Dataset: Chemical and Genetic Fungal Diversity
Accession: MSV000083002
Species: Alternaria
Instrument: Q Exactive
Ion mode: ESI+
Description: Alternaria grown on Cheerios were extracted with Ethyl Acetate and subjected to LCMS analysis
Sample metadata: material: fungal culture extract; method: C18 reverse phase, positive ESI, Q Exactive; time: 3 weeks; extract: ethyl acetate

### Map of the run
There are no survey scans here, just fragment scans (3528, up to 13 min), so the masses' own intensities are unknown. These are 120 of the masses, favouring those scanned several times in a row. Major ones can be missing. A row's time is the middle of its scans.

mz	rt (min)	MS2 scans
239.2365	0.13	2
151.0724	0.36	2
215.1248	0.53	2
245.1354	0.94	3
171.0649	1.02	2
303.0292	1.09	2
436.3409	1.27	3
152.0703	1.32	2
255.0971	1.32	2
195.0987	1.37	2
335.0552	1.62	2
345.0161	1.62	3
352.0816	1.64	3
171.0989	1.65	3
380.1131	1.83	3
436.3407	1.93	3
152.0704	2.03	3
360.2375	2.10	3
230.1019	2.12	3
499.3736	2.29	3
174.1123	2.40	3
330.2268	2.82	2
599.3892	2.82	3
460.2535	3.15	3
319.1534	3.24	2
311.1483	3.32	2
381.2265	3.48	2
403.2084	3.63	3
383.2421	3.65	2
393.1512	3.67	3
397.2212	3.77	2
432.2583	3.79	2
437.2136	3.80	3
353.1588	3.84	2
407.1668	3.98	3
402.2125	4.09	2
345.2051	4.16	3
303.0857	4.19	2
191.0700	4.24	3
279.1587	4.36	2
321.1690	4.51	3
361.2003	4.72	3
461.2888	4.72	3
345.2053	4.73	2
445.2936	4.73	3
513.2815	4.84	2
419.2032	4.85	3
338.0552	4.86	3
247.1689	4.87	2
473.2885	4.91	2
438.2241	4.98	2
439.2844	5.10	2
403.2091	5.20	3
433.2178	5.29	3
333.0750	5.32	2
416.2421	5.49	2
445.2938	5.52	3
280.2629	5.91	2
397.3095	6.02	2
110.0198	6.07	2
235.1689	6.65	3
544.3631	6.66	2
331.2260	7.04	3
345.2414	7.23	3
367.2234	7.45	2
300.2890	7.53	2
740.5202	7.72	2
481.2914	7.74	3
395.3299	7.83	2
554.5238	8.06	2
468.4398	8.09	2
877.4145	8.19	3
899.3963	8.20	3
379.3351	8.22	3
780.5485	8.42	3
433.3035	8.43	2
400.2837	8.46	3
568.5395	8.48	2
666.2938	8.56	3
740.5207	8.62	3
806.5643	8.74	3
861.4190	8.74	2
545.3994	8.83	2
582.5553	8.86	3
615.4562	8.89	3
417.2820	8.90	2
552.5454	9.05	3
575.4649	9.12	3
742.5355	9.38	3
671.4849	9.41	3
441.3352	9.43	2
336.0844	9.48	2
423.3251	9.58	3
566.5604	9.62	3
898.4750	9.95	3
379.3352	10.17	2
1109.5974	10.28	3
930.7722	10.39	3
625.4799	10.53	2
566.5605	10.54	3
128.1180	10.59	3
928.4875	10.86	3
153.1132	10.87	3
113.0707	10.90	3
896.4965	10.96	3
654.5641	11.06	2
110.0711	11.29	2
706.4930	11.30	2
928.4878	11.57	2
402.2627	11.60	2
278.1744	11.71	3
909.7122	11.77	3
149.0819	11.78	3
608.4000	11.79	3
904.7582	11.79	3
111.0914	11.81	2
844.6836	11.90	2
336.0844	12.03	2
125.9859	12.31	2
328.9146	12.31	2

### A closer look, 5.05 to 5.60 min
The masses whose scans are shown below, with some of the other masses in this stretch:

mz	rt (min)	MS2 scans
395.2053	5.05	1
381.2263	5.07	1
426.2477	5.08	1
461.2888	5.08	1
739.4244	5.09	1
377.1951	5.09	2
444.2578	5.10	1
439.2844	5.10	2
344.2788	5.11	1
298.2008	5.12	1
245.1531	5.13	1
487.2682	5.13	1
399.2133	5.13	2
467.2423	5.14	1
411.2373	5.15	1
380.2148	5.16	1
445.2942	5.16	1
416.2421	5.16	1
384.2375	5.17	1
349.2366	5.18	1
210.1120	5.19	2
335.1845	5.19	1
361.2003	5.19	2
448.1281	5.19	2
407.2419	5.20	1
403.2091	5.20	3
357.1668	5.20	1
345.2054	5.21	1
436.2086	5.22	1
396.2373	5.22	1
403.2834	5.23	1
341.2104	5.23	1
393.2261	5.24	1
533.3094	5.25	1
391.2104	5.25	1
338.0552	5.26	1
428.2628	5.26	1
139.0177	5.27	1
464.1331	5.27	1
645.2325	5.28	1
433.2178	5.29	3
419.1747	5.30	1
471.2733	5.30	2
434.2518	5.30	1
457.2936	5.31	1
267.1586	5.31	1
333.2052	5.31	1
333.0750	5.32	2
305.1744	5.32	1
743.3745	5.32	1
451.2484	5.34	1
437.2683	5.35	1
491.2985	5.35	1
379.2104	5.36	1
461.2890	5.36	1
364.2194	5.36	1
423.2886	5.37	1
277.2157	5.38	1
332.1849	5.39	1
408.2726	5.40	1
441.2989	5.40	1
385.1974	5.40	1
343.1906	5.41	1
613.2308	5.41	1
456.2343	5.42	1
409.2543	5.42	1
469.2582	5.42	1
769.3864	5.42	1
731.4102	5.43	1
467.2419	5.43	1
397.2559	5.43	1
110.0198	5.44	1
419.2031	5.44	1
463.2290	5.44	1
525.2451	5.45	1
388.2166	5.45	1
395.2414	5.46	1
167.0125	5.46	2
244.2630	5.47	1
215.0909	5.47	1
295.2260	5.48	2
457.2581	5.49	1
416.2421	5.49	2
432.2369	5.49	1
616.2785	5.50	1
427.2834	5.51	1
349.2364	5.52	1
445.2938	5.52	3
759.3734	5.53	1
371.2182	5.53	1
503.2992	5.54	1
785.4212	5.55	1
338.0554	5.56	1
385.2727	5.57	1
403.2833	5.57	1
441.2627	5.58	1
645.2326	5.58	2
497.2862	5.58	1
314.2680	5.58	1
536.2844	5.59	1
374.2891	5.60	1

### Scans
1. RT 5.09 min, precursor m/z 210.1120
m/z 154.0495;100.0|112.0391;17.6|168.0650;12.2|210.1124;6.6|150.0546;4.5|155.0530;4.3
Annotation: C11H16NO3+; most likely C11H15NO3 as [M+H]+. No structure assigned.
Peak assignments:
112.0391 C5H6NO2+
150.0546 C8H8NO2+
154.0495 C7H8NO3+
168.0650 C8H10NO3+
210.1124 precursor

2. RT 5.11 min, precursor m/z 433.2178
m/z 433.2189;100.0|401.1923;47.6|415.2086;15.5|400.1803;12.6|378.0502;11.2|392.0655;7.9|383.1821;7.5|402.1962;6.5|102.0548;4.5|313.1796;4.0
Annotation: C22H34NaO7+; most likely C22H34O7 as [M+Na]+. No structure assigned.
Peak assignments:
313.1796 C20H25O3+
401.1923 C21H30NaO6+
415.2086 C22H32NaO6+
433.2189 precursor

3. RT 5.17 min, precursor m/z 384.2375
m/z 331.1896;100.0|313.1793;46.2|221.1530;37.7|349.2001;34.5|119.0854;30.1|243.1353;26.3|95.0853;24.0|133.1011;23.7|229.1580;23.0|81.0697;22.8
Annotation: C20H34NO6+; most likely C20H30O6 as [M+NH4]+. No structure assigned.
Peak assignments:
81.0697 C6H9+
95.0853 C7H11+
119.0854 C9H11+
133.1011 C10H13+
221.1530 C14H21O2+
313.1793 C20H25O3+
331.1896 C20H27O4+
349.2001 C20H29O5+
Structure candidates for C20H30O6 [M+NH4]+, most likely first:
0.37 CC1CCC2(C)C(CC(O)C(O)C23CO3)C1(C)CCC1=CC(O)OC1=O
0.63 not listed

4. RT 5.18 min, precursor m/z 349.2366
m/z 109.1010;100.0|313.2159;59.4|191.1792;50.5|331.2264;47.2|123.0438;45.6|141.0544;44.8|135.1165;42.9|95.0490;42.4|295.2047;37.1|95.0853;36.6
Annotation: C21H33O4+; most likely C21H32O4 as [M+H]+. No structure assigned.
Peak assignments:
95.0490 C6H7O+
95.0853 C7H11+
109.1010 C8H13+
123.0438 C7H7O2+
135.1165 C10H15+
141.0544 C7H9O3+
191.1792 C14H23+
295.2047 C21H27O+
313.2159 C21H29O2+
331.2264 C21H31O3+

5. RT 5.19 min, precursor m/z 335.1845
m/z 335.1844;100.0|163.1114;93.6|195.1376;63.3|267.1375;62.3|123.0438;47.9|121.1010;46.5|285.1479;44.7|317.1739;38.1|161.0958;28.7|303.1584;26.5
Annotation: Ion formula C19H27O5+; adduct and structure open.
Peak assignments:
123.0438 C7H7O2+
161.0958 C11H13O+
163.1114 C11H15O+
195.1376 C12H19O2+
267.1375 C18H19O2+
285.1479 C18H21O3+
303.1584 C18H23O4+
317.1739 C19H25O4+
335.1844 precursor

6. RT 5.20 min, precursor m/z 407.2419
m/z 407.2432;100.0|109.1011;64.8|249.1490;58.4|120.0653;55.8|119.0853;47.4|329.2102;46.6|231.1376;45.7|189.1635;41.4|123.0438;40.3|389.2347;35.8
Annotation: C23H35O6+; most likely C23H34O6 as [M+H]+. No structure assigned.
Peak assignments:
109.1011 C8H13+
119.0853 C9H11+
123.0438 C7H7O2+
189.1635 C14H21+
231.1376 C15H19O2+
249.1490 C15H21O3+
329.2102 C21H29O3+
407.2432 precursor

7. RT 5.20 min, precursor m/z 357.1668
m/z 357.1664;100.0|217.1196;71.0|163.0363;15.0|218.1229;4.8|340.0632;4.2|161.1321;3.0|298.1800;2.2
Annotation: C19H26NaO5+; most likely C19H26O5 as [M+Na]+. No structure assigned.
Peak assignments:
161.1321 C12H17+
163.0363 C7H8NaO3+
217.1196 C12H18NaO2+
357.1664 precursor

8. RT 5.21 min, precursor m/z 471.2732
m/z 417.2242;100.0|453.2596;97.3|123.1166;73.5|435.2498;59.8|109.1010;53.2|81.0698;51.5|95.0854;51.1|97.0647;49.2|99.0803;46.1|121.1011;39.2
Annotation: Ion formula C28H39O6+; adduct and structure open.
Peak assignments:
81.0698 C6H9+
95.0854 C7H11+
97.0647 C6H9O+
99.0803 C6H11O+
109.1010 C8H13+
123.1166 C9H15+

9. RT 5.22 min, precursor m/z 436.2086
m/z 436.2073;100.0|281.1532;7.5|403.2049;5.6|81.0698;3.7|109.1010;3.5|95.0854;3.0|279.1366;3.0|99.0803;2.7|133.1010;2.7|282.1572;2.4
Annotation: Ion formula C24H31NNaO5+; adduct and structure open. Another ion of the same compound would help confirm this.
Peak assignments:
81.0698 C6H9+
95.0854 C7H11+
99.0803 C6H11O+
109.1010 C8H13+
133.1010 C10H13+
279.1366 C19H19O2+
281.1532 C19H21O2+
436.2073 precursor

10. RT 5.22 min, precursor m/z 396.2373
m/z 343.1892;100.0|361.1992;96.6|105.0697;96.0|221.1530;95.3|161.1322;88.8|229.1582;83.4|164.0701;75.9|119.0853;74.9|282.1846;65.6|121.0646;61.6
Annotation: Ion formula C21H34NO6+; adduct and structure open.
Peak assignments:
105.0697 C8H9+
119.0853 C9H11+
121.0646 C8H9O+
161.1322 C12H17+
164.0701 C9H10NO2+
221.1530 C14H21O2+
229.1582 C16H21O+
282.1846 C19H24NO+
343.1892 C21H27O4+
361.1992 C21H29O5+

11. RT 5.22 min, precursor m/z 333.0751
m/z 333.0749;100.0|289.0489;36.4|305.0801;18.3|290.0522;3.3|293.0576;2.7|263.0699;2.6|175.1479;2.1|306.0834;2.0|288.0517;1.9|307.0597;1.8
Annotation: C20H13O5+; most likely C20H12O5 as [M+H]+. No structure assigned.
Peak assignments:
263.0699 C17H11O3+
305.0801 C19H13O4+
307.0597 C18H11O5+
333.0749 precursor
Structure candidates for C20H12O5 [M+H]+, most likely first:
0.11 1,4,9-trihydroxy-1,2-dihydroperylene-3,10-dione, O=c1ccc2c3c(c4ccc(O)c5c(=O)ccc2c45)C(O)CC(O)=c13
0.89 not listed

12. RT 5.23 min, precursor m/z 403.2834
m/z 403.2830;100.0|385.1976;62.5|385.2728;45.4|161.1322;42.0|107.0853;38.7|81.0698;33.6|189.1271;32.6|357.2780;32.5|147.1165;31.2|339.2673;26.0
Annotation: Ion formula C25H39O4+; adduct and structure open.
Peak assignments:
81.0698 C6H9+
107.0853 C8H11+
147.1165 C11H15+
161.1322 C12H17+
189.1271 C13H17O+
339.2673 C24H35O+
357.2780 C24H37O2+
385.2728 C25H37O3+
403.2830 precursor

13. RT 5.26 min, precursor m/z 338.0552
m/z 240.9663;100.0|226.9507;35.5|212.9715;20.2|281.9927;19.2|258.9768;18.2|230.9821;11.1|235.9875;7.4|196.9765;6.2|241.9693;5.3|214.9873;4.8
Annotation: Reads as inorganic or metal-containing ion.

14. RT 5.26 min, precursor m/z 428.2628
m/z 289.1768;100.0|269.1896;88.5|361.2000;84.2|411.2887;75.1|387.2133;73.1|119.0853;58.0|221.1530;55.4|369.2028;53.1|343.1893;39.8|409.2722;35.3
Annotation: Appears at about the same time as scan 2, and the two masses fit one molecule, C22H34O7, as [M+Na]+ there and [M+NH4]+ here. So this ion is probably C22H38NO7+.
Peak assignments:
119.0853 C9H11+
221.1530 C14H21O2+
269.1896 C19H25O+
343.1893 C21H27O4+
361.2000 C21H29O5+

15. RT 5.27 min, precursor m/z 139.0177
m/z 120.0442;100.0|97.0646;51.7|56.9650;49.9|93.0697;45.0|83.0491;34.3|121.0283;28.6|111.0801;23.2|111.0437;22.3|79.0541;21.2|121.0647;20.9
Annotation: Reads as calcium adduct ion (CaC4H7N2O+). A better scan would help confirm this.

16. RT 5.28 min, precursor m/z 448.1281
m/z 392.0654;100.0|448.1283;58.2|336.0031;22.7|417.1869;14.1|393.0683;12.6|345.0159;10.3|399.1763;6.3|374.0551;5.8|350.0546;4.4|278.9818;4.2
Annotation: Reads as metal adduct ion.

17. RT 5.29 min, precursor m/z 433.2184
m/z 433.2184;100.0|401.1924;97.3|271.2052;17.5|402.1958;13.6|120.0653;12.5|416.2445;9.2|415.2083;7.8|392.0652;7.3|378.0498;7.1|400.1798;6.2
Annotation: Ion formula probably C22H34NaO7+. A better scan would help confirm this.
Peak assignments:
271.2052 C19H27O+
401.1924 C21H30NaO6+
415.2083 C22H32NaO6+
433.2184 precursor

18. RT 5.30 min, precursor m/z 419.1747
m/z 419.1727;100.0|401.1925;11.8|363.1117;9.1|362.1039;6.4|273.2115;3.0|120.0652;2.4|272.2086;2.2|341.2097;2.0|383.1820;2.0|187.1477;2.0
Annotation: Losses from the precursor: C4H8 to 363.1117. Low-mass fragments fit 120.0652 C4H10NO3+.

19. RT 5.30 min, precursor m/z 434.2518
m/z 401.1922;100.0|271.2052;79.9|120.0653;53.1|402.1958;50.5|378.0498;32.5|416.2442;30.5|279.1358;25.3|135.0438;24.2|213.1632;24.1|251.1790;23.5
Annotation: C24H36NO6+; most likely C24H35NO6 as [M+H]+. No structure assigned.
Peak assignments:
120.0653 C4H10NO3+
135.0438 C8H7O2+
213.1632 C16H21+
251.1790 C19H23+
271.2052 C19H27O+

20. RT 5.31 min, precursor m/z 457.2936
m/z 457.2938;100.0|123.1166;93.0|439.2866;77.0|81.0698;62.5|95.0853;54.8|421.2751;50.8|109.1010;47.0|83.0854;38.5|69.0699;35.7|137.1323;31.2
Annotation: Ion formula probably C28H41O5+.
Peak assignments:
69.0699 C5H9+
81.0698 C6H9+
83.0854 C6H11+
95.0853 C7H11+
109.1010 C8H13+
123.1166 C9H15+
137.1323 C10H17+
457.2938 precursor

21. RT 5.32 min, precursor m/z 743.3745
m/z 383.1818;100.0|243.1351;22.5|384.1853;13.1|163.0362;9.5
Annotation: Ion formula probably C42H56NaO10+.
Peak assignments:
163.0362 C7H8NaO3+
243.1351 C14H20NaO2+
383.1818 C21H28NaO5+

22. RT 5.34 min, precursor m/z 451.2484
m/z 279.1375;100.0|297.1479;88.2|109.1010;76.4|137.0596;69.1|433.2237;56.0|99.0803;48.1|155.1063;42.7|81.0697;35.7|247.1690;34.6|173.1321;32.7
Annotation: Ion formula C28H35O5+; adduct and structure open.
Peak assignments:
81.0697 C6H9+
99.0803 C6H11O+
109.1010 C8H13+
137.0596 C8H9O2+
155.1063 C9H15O2+
173.1321 C13H17+
247.1690 C16H23O2+
279.1375 C19H19O2+
297.1479 C19H21O3+

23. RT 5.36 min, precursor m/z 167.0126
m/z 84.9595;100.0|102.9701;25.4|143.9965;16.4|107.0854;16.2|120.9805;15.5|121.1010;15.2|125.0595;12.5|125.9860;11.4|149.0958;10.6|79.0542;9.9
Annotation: Reads as calcium adduct ion (CaC5H7N2O2+).

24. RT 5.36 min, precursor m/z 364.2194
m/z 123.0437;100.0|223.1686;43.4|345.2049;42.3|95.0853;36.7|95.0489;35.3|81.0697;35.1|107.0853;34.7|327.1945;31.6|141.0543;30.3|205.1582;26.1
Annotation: Low-mass fragments fit 141.0543 C7H9O3+, 123.0437 C7H7O2+, 107.0853 C8H11+, 95.0853 C7H11+, 95.0489 C6H7O+, 81.0697 C6H9+.

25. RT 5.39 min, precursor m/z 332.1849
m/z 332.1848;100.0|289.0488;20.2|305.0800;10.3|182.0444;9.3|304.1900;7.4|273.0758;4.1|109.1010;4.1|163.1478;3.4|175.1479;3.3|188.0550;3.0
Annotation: Ion formula C19H26NO4+; adduct and structure open.
Peak assignments:
109.1010 C8H13+
163.1478 C12H19+
175.1479 C13H19+
182.0444 C8H8NO4+
304.1900 C18H26NO3+
332.1848 precursor

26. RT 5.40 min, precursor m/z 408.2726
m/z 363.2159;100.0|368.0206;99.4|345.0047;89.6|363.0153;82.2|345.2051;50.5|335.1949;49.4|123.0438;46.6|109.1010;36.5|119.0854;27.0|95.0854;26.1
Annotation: Ion formula probably C23H38NO5+.
Peak assignments:
95.0854 C7H11+
109.1010 C8H13+
119.0854 C9H11+
123.0438 C7H7O2+
345.2051 C21H29O4+
363.2159 C21H31O5+

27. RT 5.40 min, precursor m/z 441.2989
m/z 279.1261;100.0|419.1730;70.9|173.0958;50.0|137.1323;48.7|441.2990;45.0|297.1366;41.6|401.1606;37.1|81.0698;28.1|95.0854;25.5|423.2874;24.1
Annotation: Ion formula C28H41O4+; adduct and structure open.
Peak assignments:
81.0698 C6H9+
95.0854 C7H11+
137.1323 C10H17+
173.0958 C12H13O+
423.2874 C28H39O3+
441.2990 precursor

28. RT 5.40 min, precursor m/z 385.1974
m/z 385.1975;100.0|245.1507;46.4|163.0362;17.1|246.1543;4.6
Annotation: C21H30NaO5+; most likely C21H30O5 as [M+Na]+. No structure assigned.
Peak assignments:
163.0362 C7H8NaO3+
245.1507 C14H22NaO2+
385.1975 precursor
Structure candidates for C21H30O5 [M+Na]+, most likely first:
0.06 Talarolutin A, CC1CC(=O)C2=C(O1)OC1(C)CCC3C(C)(C)C(O)CC(=O)C3(C)C1C2
0.04 CC1CC(=O)C2=C(O1)OC1(C)CCC3(O)C(C)(C)CCC(=O)C3(C)C1C2
0.90 not listed

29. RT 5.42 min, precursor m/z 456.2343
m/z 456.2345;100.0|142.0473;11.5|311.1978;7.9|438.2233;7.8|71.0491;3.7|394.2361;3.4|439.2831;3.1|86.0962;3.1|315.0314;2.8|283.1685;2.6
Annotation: C24H35NNaO6+; most likely C24H35NO6 as [M+Na]+. No structure assigned. A better scan would help confirm this.
Peak assignments:
71.0491 C4H7O+
86.0962 C5H12N+
142.0473 C4H9NNaO3+
283.1685 C19H23O2+
311.1978 C19H28NaO2+
438.2233 C24H33NNaO5+
456.2345 precursor

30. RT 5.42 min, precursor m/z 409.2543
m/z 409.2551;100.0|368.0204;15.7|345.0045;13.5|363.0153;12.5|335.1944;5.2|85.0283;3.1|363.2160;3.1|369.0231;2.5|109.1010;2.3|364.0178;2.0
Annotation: Ion formula probably C21H38NaO6+. A better scan would help confirm this.

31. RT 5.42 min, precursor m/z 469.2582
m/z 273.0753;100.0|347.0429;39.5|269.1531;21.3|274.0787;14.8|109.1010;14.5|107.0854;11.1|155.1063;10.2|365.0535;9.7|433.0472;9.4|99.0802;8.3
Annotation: Ion formula probably C28H37O6+. A better scan would help confirm this.
Peak assignments:
99.0802 C6H11O+
107.0854 C8H11+
109.1010 C8H13+
155.1063 C9H15O2+
269.1531 C18H21O2+
273.0753 C15H13O5+

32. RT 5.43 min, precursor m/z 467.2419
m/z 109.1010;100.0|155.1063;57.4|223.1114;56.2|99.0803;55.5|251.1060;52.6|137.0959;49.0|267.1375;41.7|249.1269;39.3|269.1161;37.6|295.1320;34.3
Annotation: Ion formula probably C28H35O6+.
Peak assignments:
99.0803 C6H11O+
109.1010 C8H13+
137.0959 C9H13O+
155.1063 C9H15O2+
223.1114 C16H15O+
249.1269 C18H17O+
251.1060 C17H15O2+
267.1375 C18H19O2+
269.1161 C17H17O3+
295.1320 C19H19O3+

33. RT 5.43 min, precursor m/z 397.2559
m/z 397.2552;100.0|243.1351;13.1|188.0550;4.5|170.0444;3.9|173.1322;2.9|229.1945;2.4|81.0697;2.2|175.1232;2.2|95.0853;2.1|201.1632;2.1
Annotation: Low-mass fragments fit 173.1322 C13H17+, 170.0444 C7H8NO4+, 95.0853 C7H11+, 81.0697 C6H9+.

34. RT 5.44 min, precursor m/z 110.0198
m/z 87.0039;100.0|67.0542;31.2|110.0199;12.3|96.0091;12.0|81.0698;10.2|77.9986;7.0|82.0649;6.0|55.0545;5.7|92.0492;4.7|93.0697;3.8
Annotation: No confident match or formula.

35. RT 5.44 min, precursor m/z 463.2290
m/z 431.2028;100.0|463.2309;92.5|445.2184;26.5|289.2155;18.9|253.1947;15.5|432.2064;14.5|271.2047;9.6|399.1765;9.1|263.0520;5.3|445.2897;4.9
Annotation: C23H36NaO8+; most likely C23H36O8 as [M+Na]+. No structure assigned.
Peak assignments:
253.1947 C19H25+
263.0520 C11H12NaO6+
271.2047 C19H27O+
289.2155 C19H29O2+
431.2028 C22H32NaO7+
445.2184 C23H34NaO7+
463.2309 precursor

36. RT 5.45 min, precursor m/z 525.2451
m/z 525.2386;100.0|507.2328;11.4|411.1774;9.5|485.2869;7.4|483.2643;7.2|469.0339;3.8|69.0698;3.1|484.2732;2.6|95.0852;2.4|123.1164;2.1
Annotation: Low-mass fragments fit 123.1164 C9H15+, 95.0852 C7H11+, 69.0698 C5H9+.

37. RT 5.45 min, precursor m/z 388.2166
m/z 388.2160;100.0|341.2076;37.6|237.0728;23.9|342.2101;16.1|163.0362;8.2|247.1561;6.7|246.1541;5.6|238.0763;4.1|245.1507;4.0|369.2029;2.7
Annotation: Ion formula probably C21H32NaO5+. What was isolated is the M+1 isotope of that ion.

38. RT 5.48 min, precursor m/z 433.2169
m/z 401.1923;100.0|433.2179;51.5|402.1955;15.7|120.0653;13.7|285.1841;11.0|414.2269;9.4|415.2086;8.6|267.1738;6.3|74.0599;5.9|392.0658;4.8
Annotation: Low-mass fragments fit 120.0653 C4H10NO3+, 74.0599 C3H8NO+.

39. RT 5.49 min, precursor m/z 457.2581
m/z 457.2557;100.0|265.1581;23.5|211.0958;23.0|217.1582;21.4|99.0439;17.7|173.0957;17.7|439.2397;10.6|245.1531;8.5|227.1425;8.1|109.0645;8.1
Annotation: Ion formula probably C27H37O6+.
Peak assignments:
99.0439 C5H7O2+
109.0645 C7H9O+
173.0957 C12H13O+
211.0958 C11H15O4+
217.1582 C15H21O+
227.1425 C16H19O+
245.1531 C16H21O2+
265.1581 C19H21O+
457.2557 precursor

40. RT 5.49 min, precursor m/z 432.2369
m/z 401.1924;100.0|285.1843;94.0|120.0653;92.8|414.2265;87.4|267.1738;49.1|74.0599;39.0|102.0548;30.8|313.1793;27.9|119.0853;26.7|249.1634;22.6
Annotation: Ion formula C24H34NO6+; adduct and structure open.
Peak assignments:
74.0599 C3H8NO+
102.0548 C4H8NO2+
119.0853 C9H11+
120.0653 C4H10NO3+
249.1634 C19H21+
267.1738 C19H23O+
285.1843 C19H25O2+
313.1793 C20H25O3+
414.2265 C24H32NO5+

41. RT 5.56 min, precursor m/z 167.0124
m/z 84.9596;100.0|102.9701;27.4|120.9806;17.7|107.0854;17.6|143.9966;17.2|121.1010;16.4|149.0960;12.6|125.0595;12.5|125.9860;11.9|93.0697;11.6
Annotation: Reads as calcium adduct ion (CaC5H7N2O2+). A better scan would help confirm this.

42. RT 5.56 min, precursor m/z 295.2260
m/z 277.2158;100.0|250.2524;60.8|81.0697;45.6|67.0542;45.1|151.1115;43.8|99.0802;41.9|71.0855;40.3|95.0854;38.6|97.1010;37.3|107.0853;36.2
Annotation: Tentatively the lipid FA 18:3;O (C18H30O3, [M+H]+).
Peak assignments:
67.0542 C5H7+
71.0855 C5H11+
81.0697 C6H9+
95.0854 C7H11+
97.1010 C7H13+
99.0802 C6H11O+
107.0853 C8H11+
151.1115 C10H15O+
277.2158 C18H29O2+

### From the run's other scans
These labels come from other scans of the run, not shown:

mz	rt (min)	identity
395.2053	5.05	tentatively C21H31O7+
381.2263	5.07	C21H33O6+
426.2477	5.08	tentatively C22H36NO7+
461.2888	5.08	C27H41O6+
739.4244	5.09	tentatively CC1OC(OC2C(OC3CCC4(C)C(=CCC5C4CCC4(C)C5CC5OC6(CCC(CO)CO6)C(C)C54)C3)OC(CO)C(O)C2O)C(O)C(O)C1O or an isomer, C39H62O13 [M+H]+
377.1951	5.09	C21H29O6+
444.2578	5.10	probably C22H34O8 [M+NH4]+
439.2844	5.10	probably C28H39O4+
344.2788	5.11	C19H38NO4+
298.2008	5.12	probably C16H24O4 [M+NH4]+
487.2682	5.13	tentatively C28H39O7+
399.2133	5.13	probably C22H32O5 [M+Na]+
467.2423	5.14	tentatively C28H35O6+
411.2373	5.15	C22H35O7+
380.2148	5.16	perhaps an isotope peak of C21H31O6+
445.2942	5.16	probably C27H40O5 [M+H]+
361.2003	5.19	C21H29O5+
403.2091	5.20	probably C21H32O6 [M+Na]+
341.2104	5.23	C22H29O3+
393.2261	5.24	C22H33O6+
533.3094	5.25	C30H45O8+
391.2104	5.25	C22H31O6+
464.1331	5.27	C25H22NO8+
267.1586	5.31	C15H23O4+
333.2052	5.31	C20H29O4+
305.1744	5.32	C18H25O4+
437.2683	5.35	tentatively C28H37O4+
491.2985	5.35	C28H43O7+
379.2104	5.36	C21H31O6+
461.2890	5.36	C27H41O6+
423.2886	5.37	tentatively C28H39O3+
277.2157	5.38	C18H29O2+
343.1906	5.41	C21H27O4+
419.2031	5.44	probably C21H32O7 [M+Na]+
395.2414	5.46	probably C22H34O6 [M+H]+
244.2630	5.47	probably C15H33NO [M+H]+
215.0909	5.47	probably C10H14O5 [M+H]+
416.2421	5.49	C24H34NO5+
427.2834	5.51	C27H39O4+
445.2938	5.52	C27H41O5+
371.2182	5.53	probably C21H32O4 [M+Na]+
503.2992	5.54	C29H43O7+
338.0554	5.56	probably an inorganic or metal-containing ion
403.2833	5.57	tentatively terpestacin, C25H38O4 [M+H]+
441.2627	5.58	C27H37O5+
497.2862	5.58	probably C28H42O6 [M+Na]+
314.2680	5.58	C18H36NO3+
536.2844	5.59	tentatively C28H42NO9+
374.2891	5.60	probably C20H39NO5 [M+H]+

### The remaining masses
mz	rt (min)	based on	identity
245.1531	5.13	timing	probably [M+H-2H2O]+ of the molecule that gives 298.2008 (C16H24O4)
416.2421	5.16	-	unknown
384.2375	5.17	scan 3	probably C20H30O6 [M+NH4]+
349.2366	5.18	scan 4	probably C21H32O4 [M+H]+
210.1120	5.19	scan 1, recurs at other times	probably C11H15NO3 [M+H]+ (perhaps background, or a peak's tail)
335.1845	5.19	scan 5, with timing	probably [M+H]+ of the molecule that gives 357.1668 (C19H26O5)
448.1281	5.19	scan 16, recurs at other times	probably a metal adduct ion (perhaps background, or a peak's tail)
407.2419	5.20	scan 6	probably C23H34O6 [M+H]+
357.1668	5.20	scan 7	probably C19H26O5 [M+Na]+
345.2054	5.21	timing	probably [M+H-2H2O]+ of the molecule that gives 403.2091 (C21H32O6)
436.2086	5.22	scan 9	probably C24H31NNaO5+
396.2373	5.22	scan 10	C21H34NO6+
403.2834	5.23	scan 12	C25H39O4+
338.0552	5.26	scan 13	probably an inorganic or metal-containing ion
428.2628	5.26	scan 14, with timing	probably [M+NH4]+ of the molecule that gives 433.2178 (C22H34O7)
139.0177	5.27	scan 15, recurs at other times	probably a calcium adduct ion (perhaps background, or a peak's tail)
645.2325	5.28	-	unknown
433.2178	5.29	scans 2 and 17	probably C22H34O7 [M+Na]+
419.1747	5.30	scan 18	unknown
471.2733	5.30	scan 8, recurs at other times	C28H39O6+ (perhaps background, or a peak's tail)
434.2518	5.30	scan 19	probably C24H35NO6 [M+H]+
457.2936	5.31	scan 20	tentatively C28H41O5+
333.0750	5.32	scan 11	probably C20H12O5 [M+H]+
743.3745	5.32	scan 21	tentatively C42H56NaO10+
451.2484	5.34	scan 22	C28H35O5+
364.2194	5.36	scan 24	unknown
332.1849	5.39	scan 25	C19H26NO4+
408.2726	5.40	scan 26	tentatively C23H38NO5+
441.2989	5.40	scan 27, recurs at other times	C28H41O4+ (perhaps background, or a peak's tail)
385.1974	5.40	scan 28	probably C21H30O5 [M+Na]+
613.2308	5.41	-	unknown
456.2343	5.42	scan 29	probably C24H35NO6 [M+Na]+
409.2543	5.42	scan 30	tentatively C21H38NaO6+
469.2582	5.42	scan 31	tentatively C28H37O6+
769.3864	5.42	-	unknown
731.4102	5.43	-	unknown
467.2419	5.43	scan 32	tentatively C28H35O6+
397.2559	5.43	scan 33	unknown
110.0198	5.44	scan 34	unknown
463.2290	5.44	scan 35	probably C23H36O8 [M+Na]+
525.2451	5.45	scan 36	unknown
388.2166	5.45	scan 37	perhaps an isotope peak of C21H32NaO5+
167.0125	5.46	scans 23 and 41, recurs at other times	probably a calcium adduct ion (perhaps background, or a peak's tail)
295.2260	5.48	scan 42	tentatively FA 18:3;O, C18H30O3 [M+H]+
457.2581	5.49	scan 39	tentatively C27H37O6+
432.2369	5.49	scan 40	C24H34NO6+
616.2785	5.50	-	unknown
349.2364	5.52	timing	probably [M+H]+ of the molecule that gives 371.2182 (C21H32O4)
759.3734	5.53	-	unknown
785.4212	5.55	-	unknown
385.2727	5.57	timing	probably [M+H-H2O]+ of the molecule that gives 403.2833 (tentatively terpestacin)
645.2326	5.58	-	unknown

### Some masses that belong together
- At 5.12 min, 2 masses probably come from one molecule, C16H24O4: 298.2008 [M+NH4]+ and 245.1531 [M+H-2H2O]+.
- At 5.20 min, 2 masses probably come from one molecule, C21H32O6: 403.2091 [M+Na]+ and 345.2054 [M+H-2H2O]+.
- At 5.20 min, 2 masses probably come from one molecule, C19H26O5: 357.1668 [M+Na]+ and 335.1845 [M+H]+.
- At 5.29 min, 2 masses probably come from one molecule, C22H34O7: 433.2178 [M+Na]+ and 428.2628 [M+NH4]+.
- At 5.53 min, 2 masses probably come from one molecule, C21H32O4: 371.2182 [M+Na]+ and 349.2364 [M+H]+.
- At 5.57 min, 2 masses probably come from one molecule, tentatively terpestacin (C25H38O4): 403.2833 [M+H]+ and 385.2727 [M+H-H2O]+.